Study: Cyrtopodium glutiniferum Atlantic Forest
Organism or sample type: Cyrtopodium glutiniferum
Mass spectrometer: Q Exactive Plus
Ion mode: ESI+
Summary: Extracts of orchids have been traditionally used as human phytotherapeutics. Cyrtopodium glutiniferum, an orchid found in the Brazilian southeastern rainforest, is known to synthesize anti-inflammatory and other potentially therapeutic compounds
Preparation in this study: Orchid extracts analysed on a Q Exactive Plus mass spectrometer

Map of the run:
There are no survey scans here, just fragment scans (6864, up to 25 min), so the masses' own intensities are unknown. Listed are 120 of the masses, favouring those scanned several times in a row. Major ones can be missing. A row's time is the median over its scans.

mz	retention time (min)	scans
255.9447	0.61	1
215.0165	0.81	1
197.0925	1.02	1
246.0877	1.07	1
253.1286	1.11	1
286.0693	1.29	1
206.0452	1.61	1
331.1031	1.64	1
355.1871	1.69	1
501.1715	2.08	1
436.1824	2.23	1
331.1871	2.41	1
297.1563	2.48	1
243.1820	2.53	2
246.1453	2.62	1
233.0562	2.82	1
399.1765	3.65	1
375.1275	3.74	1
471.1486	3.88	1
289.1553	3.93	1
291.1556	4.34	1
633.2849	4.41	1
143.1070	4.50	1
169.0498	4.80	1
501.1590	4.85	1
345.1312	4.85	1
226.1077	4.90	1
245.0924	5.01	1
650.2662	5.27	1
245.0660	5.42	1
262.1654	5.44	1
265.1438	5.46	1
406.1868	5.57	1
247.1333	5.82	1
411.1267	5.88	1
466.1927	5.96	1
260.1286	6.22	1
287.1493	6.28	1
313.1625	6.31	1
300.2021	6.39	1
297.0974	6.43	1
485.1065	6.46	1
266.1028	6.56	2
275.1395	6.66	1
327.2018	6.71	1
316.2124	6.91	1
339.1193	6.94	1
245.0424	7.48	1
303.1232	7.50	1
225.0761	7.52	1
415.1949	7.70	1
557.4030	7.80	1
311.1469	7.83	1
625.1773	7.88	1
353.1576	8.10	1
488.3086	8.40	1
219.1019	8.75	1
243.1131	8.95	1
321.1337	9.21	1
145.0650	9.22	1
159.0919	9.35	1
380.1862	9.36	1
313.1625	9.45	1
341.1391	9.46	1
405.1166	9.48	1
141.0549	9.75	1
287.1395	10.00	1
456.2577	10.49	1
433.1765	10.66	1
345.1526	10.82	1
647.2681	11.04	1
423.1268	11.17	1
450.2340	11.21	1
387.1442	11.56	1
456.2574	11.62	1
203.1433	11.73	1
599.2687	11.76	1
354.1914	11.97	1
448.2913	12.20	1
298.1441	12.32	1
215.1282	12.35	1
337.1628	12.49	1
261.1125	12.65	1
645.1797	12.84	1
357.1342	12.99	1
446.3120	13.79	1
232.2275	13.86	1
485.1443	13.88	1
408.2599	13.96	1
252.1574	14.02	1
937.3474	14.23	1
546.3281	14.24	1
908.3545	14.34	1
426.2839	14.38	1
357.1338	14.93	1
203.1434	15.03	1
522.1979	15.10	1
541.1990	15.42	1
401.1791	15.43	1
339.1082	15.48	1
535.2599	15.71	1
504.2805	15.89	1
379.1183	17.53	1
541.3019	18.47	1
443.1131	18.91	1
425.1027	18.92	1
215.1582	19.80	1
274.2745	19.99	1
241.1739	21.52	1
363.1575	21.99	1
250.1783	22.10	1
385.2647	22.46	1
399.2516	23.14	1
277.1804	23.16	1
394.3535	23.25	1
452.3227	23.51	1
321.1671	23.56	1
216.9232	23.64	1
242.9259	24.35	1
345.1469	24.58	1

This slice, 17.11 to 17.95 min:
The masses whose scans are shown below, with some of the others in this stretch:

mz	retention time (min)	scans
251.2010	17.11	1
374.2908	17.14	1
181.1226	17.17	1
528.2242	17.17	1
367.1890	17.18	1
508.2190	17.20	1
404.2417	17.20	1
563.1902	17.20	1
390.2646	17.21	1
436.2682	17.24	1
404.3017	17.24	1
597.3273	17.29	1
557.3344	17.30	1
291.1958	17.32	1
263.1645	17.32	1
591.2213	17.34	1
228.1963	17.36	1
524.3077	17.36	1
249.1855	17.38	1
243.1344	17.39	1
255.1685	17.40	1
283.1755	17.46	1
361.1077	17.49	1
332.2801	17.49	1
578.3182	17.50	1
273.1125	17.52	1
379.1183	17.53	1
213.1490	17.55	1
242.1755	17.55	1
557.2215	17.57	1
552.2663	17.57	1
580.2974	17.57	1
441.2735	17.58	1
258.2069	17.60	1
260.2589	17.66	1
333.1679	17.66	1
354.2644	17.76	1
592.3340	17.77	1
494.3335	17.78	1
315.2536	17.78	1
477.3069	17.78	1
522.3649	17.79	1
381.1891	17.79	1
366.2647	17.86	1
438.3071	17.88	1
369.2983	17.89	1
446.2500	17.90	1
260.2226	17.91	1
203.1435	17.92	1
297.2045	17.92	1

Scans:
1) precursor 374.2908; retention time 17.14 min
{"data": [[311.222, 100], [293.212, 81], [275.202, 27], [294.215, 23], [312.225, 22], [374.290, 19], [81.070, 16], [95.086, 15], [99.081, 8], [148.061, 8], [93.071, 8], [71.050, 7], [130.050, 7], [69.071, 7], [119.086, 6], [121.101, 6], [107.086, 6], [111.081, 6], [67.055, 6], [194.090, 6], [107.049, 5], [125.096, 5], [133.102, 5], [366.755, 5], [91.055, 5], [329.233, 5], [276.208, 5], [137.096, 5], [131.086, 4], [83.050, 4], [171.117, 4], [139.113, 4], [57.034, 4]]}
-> The ion is C20H40NO5+. Confidence 0.94.
Fragment ions:
374.290 C20H40NO5+ precursor
329.233 C18H33O5+ (loss of C2H7N)
311.222 C18H31O4+
293.212 C18H29O3+
275.202 C18H27O2+
171.117 C13H15+
139.113 C9H15O+
137.096 C9H13O+
133.102 C10H13+
131.086 C10H11+
125.096 C8H13O+
121.101 C9H13+
119.086 C9H11+
111.081 C7H11O+
107.086 C8H11+
107.049 C7H7O+
99.081 C6H11O+
95.086 C7H11+
93.071 C7H9+
91.055 C7H7+
83.050 C5H7O+
81.070 C6H9+
71.050 C4H7O+
69.071 C5H9+
67.055 C5H7+

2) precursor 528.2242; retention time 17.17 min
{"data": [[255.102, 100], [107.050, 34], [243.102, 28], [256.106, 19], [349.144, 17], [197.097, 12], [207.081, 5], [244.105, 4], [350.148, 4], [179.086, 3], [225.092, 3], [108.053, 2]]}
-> Ion C28H34NO9+, likely [M+NH4]+ of C28H30O9; structure open. Confidence 0.99.
Fragment ions:
349.144 C22H21O4+
255.102 C16H15O3+
243.102 C15H15O3+
207.081 C15H11O+
197.097 C14H13O+
107.050 C7H7O+

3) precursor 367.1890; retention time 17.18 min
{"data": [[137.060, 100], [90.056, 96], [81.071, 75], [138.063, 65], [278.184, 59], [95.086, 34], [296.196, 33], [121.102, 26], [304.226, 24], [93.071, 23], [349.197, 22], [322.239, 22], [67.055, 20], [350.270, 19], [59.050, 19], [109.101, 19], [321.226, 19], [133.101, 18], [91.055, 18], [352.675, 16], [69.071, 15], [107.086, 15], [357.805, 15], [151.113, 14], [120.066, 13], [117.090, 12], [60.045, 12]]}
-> The ion is C18H32KO5+. This ion alone may not settle the call. Confidence 0.93.
Fragment ions:
151.113 C10H15O+
137.060 C8H9O2+
133.101 C10H13+
121.102 C9H13+
109.101 C8H13+
107.086 C8H11+
95.086 C7H11+
93.071 C7H9+
91.055 C7H7+
81.071 C6H9+
69.071 C5H9+
67.055 C5H7+
59.050 C3H7O+

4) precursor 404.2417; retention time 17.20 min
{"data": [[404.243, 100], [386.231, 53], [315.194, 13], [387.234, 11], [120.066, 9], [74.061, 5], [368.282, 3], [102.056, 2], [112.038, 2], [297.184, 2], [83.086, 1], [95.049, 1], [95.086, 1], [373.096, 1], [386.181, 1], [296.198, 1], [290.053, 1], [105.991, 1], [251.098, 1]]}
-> Ion C21H35NNaO5+, likely [M+Na]+ of C21H35NO5; structure open. Confidence 0.98.
Fragment ions:
404.243 C21H35NNaO5+ precursor
386.231 C21H33NNaO4+ (loss of H2O)
315.194 C18H28NaO3+ (loss of C3H7NO2)
120.066 C4H10NO3+
112.038 C3H7NNaO2+
102.056 C4H8NO2+
74.061 C3H8NO+

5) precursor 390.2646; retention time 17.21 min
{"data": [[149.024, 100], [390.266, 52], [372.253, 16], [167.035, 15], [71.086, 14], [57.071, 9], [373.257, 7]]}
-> The ion is C23H36NO4+. Confidence 1.00.
Fragment ions:
390.266 C23H36NO4+ precursor
167.035 C8H7O4+
149.024 C8H5O3+
71.086 C5H11+
57.071 C4H9+

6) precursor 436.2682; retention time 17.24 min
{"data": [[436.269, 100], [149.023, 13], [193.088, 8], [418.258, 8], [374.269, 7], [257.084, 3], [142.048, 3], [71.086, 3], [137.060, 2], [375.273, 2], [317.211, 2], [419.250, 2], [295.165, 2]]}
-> Ion C22H39NNaO6+, likely [M+Na]+ of C22H39NO6; structure open. Confidence 0.96.
Fragment ions:
436.269 C22H39NNaO6+ precursor
418.258 C22H37NNaO5+ (loss of H2O)
374.269 C21H37NNaO3+ (loss of CH2O3)
317.211 C18H30NaO3+
193.088 C11H13O3+
149.023 C8H5O3+
142.048 C4H9NNaO3+
137.060 C8H9O2+
71.086 C5H11+

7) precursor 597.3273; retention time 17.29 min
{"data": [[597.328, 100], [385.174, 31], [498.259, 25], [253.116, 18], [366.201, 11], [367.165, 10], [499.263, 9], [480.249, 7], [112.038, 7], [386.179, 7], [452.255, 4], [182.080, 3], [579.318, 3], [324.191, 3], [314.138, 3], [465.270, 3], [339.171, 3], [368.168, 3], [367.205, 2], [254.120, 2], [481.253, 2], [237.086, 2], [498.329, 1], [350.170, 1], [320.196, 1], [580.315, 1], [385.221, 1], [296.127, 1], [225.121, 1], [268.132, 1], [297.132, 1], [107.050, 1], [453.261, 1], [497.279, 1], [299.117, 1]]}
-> Ion C30H46N4NaO7+, likely [M+Na]+ of C30H46N4O7; structure open. Confidence 0.98.
Fragment ions:
597.328 C30H46N4NaO7+ precursor
579.318 C30H44N4NaO6+ (loss of H2O)
498.259 C25H37N3NaO6+ (loss of C5H9NO)
480.249 C25H35N3NaO5+
465.270 C21H38N4NaO6+
452.255 C24H35N3NaO4+
385.174 C16H25N4O7+
367.165 C19H24N2NaO4+
366.201 C16H29N3NaO5+
350.170 C15H25N3NaO5+
339.171 C18H24N2NaO3+
324.191 C14H27N3NaO4+
314.138 C16H21NNaO4+
237.086 C9H14N2NaO4+
182.080 C7H13NNaO3+
112.038 C3H7NNaO2+

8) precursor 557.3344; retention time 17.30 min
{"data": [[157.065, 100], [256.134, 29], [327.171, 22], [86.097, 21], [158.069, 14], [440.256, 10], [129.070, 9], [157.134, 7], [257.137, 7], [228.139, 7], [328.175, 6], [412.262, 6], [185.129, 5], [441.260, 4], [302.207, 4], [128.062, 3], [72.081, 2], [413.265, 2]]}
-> Ion C30H45N4O6+, likely [M+H]+ of C30H44N4O6; structure open. Confidence 0.95. Class: Carboxylic acids and derivatives.
Fragment ions:
440.256 C25H34N3O4+
412.262 C24H34N3O3+
327.171 C19H23N2O3+
256.134 C16H18NO2+
228.139 C15H18NO+
185.129 C9H17N2O2+
157.134 C8H17N2O+
157.065 C11H9O+
129.070 C10H9+
86.097 C5H12N+

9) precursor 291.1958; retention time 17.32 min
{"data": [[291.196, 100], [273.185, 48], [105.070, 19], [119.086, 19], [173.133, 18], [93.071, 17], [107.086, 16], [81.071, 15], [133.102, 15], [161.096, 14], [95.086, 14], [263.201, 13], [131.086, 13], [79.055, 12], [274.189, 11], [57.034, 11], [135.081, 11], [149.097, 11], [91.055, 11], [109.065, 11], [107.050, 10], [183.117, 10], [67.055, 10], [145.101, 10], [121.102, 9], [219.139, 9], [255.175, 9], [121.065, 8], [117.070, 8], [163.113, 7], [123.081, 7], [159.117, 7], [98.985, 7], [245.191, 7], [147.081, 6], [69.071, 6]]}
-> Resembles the [M+H]+ spectrum of 8-[3-oxo-2-[(E)-pent-2-enyl]cyclopenten-1-yl]octanoic acid (CCC=CCC1=C(CCCCCCCC(=O)O)CCC1=O, m/z 293.2111); the precursor differs by -H2. Ion C18H27O3+, neutral C18H26O3. Probably two fewer hydrogens (one more ring or double bond); the site is not known. The scaffold is a hypothesis.
Fragment ions:
291.196 C18H27O3+ precursor
273.185 C18H25O2+ (loss of H2O)
255.175 C18H23O+ (loss of 2 H2O)
245.191 C17H25O+ (loss of CH2O2)
219.139 C14H19O2+ (loss of C4H8O)
173.133 C13H17+
163.113 C11H15O+
161.096 C11H13O+
159.117 C12H15+
149.097 C10H13O+
147.081 C10H11O+
145.101 C11H13+
135.081 C9H11O+
133.102 C10H13+
131.086 C10H11+
123.081 C8H11O+
121.102 C9H13+
121.065 C8H9O+
119.086 C9H11+
117.070 C9H9+
109.065 C7H9O+
107.086 C8H11+
107.050 C7H7O+
105.070 C8H9+
95.086 C7H11+
93.071 C7H9+
91.055 C7H7+
81.071 C6H9+
79.055 C6H7+

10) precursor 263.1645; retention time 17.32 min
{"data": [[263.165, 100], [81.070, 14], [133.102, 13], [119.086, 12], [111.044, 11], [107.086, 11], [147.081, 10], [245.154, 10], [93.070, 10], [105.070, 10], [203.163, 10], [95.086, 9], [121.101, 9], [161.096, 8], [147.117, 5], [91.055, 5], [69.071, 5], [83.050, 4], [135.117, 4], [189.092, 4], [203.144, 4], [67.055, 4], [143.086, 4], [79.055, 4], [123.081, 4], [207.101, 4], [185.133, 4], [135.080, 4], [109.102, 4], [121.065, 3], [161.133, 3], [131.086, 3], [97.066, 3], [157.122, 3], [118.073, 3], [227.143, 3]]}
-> The ion is C16H23O3+. Confidence 1.00.
Fragment ions:
263.165 C16H23O3+ precursor
245.154 C16H21O2+ (loss of H2O)
203.144 C14H19O+ (loss of C2H4O2)
189.092 C12H13O2+ (loss of C4H10O)
185.133 C14H17+ (loss of C2H6O3)
161.133 C12H17+
161.096 C11H13O+
147.117 C11H15+
147.081 C10H11O+
143.086 C11H11+
135.117 C10H15+
135.080 C9H11O+
133.102 C10H13+
131.086 C10H11+
123.081 C8H11O+
121.101 C9H13+
121.065 C8H9O+
119.086 C9H11+
111.044 C6H7O2+
109.102 C8H13+
107.086 C8H11+
105.070 C8H9+
97.066 C6H9O+
95.086 C7H11+
93.070 C7H9+
91.055 C7H7+
83.050 C5H7O+
81.070 C6H9+
79.055 C6H7+
69.071 C5H9+
67.055 C5H7+

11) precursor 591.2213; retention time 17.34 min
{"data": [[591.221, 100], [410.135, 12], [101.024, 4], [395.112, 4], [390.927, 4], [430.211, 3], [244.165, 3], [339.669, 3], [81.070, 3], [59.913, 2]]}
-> Ion formula probably C31H36NaO10+. Confidence 0.57.
Fragment ions:
591.221 C31H36NaO10+ precursor
410.135 C21H23NaO7+•
395.112 C20H20NaO7+
101.024 C4H5O3+
81.070 C6H9+

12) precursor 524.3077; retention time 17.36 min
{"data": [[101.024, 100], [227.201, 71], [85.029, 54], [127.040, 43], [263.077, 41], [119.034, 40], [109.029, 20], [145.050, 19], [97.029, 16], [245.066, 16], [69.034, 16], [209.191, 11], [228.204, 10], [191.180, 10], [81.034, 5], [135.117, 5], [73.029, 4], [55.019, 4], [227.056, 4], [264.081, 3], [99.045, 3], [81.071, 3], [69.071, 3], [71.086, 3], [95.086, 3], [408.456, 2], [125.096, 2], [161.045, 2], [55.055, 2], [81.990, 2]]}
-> Ion C24H46NO11+, likely [M+NH4]+ of C24H42O11; structure open. Confidence 0.99. Class: Saccharolipids.
Fragment ions:
263.077 C10H15O8+
245.066 C10H13O7+
227.201 C14H27O2+
209.191 C14H25O+
191.180 C14H23+
145.050 C6H9O4+
135.117 C10H15+
127.040 C6H7O3+
119.034 C4H7O4+
109.029 C6H5O2+
101.024 C4H5O3+
97.029 C5H5O2+
85.029 C4H5O2+
81.034 C5H5O+
69.034 C4H5O+

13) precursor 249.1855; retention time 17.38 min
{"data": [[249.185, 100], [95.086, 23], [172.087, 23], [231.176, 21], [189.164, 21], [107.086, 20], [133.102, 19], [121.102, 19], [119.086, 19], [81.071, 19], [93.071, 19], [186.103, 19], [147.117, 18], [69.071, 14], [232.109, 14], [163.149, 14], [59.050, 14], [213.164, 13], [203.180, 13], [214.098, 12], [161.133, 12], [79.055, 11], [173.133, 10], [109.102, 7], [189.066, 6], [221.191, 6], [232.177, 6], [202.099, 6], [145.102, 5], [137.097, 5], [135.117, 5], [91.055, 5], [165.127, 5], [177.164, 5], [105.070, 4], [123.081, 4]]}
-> The ion is C16H25O2+. Confidence 0.99.
Fragment ions:
249.185 C16H25O2+ precursor
231.176 C16H23O+ (loss of H2O)
221.191 C15H25O+ (loss of CO)
213.164 C16H21+ (loss of 2 H2O)
203.180 C15H23+ (loss of CH2O2)
177.164 C13H21+ (loss of C3H4O2)
173.133 C13H17+ (loss of C3H8O2)
165.127 C11H17O+ (loss of C5H8O)
163.149 C12H19+ (loss of C4H6O2)
161.133 C12H17+ (loss of C4H8O2)
147.117 C11H15+
145.102 C11H13+
137.097 C9H13O+
135.117 C10H15+
133.102 C10H13+
123.081 C8H11O+
121.102 C9H13+
119.086 C9H11+
109.102 C8H13+
107.086 C8H11+
105.070 C8H9+
95.086 C7H11+
93.071 C7H9+
91.055 C7H7+
81.071 C6H9+
79.055 C6H7+
69.071 C5H9+
59.050 C3H7O+

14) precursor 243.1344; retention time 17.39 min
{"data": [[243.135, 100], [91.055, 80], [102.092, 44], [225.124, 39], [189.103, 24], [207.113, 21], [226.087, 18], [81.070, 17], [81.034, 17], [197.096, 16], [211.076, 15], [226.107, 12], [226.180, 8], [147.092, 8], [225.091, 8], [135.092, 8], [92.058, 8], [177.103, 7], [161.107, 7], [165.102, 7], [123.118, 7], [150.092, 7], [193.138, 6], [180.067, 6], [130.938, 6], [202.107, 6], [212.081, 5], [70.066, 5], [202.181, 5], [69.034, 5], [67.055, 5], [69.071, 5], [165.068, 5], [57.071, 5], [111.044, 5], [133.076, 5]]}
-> The ion is C11H19N2O4+. Confidence 0.98.
Fragment ions:
243.135 C11H19N2O4+ precursor
225.124 C11H17N2O3+ (loss of H2O)
207.113 C11H15N2O2+ (loss of 2 H2O)
189.103 C11H13N2O+ (loss of 3 H2O)
180.067 C9H10NO3+
177.103 C10H13N2O+
165.102 C9H13N2O+ (loss of C2H6O3)
161.107 C10H13N2+
150.092 C9H12NO+ (loss of C2H7NO3)
147.092 C9H11N2+
135.092 C8H11N2+
133.076 C8H9N2+
123.118 C9H15+
111.044 C6H7O2+
102.092 C5H12NO+
91.055 C7H7+
81.070 C6H9+
81.034 C5H5O+
70.066 C4H8N+
69.071 C5H9+
69.034 C4H5O+
67.055 C5H7+
57.071 C4H9+

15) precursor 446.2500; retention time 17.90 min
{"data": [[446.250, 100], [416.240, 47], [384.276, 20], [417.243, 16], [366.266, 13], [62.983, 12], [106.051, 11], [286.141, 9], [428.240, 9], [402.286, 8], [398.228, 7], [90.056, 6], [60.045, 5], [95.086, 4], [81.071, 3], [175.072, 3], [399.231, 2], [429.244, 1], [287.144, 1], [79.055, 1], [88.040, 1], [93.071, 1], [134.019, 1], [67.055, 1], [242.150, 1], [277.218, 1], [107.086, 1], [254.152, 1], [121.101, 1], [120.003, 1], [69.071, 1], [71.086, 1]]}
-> Neutral losses: H2O to 428.240, CH2O to 416.240. Small ions: 106.051 C3H8NO3+, 95.086 C7H11+, 90.056 C3H8NO2+, 81.071 C6H9+, 60.045 C2H6NO+. No confident formula. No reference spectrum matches.

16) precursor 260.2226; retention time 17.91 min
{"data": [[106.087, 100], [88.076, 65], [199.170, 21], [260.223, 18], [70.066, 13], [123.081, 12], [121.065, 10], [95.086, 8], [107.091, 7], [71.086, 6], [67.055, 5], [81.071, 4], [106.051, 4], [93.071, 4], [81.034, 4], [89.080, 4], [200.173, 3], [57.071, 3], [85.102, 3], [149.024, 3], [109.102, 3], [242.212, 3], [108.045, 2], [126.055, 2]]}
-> Likely N,N-bis(2-hydroxyethyl)decanamide, CCCCCCCCCC(=O)N(CCO)CCO (C14H29NO3, [M+H]+). Confidence 0.75. Class: Fatty Acyls.
Candidates for C14H29NO3 [M+H]+, with the chance of each:
N,N-bis(2-hydroxyethyl)decanamide, CCCCCCCCCC(=O)N(CCO)CCO 75%
not listed 25%
Fragment ions:
260.223 C14H30NO3+ precursor
199.170 C12H23O2+ (loss of C2H7NO)
123.081 C8H11O+
121.065 C8H9O+
106.087 C4H12NO2+ from *N(CCO)CCO
95.086 C7H11+
88.076 C4H10NO+
81.071 C6H9+
71.086 C5H11+ from *CCCCC
70.066 C4H8N+
67.055 C5H7+

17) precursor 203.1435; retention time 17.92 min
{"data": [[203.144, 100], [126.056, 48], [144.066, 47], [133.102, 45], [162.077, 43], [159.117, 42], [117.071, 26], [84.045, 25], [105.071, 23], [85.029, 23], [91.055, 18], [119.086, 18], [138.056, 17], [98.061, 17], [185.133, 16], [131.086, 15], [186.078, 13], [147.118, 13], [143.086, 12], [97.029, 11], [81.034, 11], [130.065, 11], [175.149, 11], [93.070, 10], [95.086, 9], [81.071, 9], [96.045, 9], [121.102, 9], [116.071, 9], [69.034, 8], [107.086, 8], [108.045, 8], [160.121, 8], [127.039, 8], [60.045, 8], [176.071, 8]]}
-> The ion is C14H19O+.

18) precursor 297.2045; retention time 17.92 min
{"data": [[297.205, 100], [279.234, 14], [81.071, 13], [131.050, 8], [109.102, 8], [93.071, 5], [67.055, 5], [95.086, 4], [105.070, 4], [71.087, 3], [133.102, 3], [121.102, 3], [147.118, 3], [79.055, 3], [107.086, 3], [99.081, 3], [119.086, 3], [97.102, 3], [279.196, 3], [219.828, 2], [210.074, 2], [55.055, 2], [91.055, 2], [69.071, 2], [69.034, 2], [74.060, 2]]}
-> Neutral losses: H2O to 279.196. Small ions: 109.102 C8H13+, 99.081 C6H11O+, 97.102 C7H13+, 95.086 C7H11+, 93.071 C7H9+, 91.055 C7H7+, 81.071 C6H9+, 79.055 C6H7+, 74.060 C3H8NO+, 69.034 C4H5O+, 67.055 C5H7+. No confident formula. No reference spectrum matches.

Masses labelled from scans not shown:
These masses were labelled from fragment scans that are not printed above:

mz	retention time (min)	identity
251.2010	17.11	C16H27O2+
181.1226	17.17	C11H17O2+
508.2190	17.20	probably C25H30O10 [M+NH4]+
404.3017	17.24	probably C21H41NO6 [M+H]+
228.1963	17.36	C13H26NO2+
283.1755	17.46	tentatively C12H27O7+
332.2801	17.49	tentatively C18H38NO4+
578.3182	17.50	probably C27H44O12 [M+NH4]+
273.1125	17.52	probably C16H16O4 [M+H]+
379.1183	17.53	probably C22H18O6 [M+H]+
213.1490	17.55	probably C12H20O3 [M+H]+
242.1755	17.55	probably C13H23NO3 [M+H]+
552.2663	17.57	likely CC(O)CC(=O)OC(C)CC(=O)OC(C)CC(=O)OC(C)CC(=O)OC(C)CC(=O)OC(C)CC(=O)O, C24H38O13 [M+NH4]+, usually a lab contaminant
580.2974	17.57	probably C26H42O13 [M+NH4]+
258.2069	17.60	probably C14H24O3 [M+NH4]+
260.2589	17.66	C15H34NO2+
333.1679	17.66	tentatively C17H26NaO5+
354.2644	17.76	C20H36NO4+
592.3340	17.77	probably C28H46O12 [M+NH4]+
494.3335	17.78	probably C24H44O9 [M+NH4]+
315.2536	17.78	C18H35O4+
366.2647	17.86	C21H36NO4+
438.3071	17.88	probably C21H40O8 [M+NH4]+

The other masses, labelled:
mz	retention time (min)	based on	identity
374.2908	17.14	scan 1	C20H40NO5+
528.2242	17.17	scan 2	probably C28H30O9 [M+NH4]+
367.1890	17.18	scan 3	probably C18H32KO5+
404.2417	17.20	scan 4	probably C21H35NO5 [M+Na]+
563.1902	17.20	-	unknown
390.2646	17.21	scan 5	C23H36NO4+
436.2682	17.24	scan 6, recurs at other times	probably C22H39NO6 [M+Na]+ (perhaps background, or a peak's tail)
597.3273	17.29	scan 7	probably C30H46N4O7 [M+Na]+
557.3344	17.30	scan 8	probably C30H44N4O6 [M+H]+
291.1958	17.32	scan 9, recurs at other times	probably C18H26O3 [M+H]+ (perhaps background, or a peak's tail)
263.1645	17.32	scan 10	C16H23O3+
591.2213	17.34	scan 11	tentatively C31H36NaO10+
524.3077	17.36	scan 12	probably C24H42O11 [M+NH4]+
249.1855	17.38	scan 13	C16H25O2+
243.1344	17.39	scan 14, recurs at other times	C11H19N2O4+ (perhaps background, or a peak's tail)
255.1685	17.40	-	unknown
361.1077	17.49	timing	probably [M+H-H2O]+ of the molecule that gives 379.1183 (C22H18O6)
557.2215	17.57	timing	probably [M+Na]+ of the molecule that gives 552.2663 (C24H38O13), usually a lab contaminant
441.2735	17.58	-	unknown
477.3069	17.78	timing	probably [M+H]+ of the molecule that gives 494.3335 (C24H44O9)
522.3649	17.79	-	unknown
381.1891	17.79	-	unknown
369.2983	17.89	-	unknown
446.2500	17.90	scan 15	unknown
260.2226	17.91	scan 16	likely N,N-bis(2-hydroxyethyl)decanamide, C14H29NO3 [M+H]+, usually a lab contaminant
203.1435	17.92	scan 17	probably C14H19O+
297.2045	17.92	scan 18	unknown

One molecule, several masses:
- At 17.53 min, 2 masses probably come from one molecule, C22H18O6: 379.1183 [M+H]+ and 361.1077 [M+H-H2O]+.
- At 17.57 min, 2 masses probably come from one molecule, likely CC(O)CC(=O)OC(C)CC(=O)OC(C)CC(=O)OC(C)CC(=O)OC(C)CC(=O)OC(C)CC(=O)O (C24H38O13), usually a lab contaminant: 552.2663 [M+NH4]+ and 557.2215 [M+Na]+.
- At 17.78 min, 2 masses probably come from one molecule, C24H44O9: 494.3335 [M+NH4]+ and 477.3069 [M+H]+.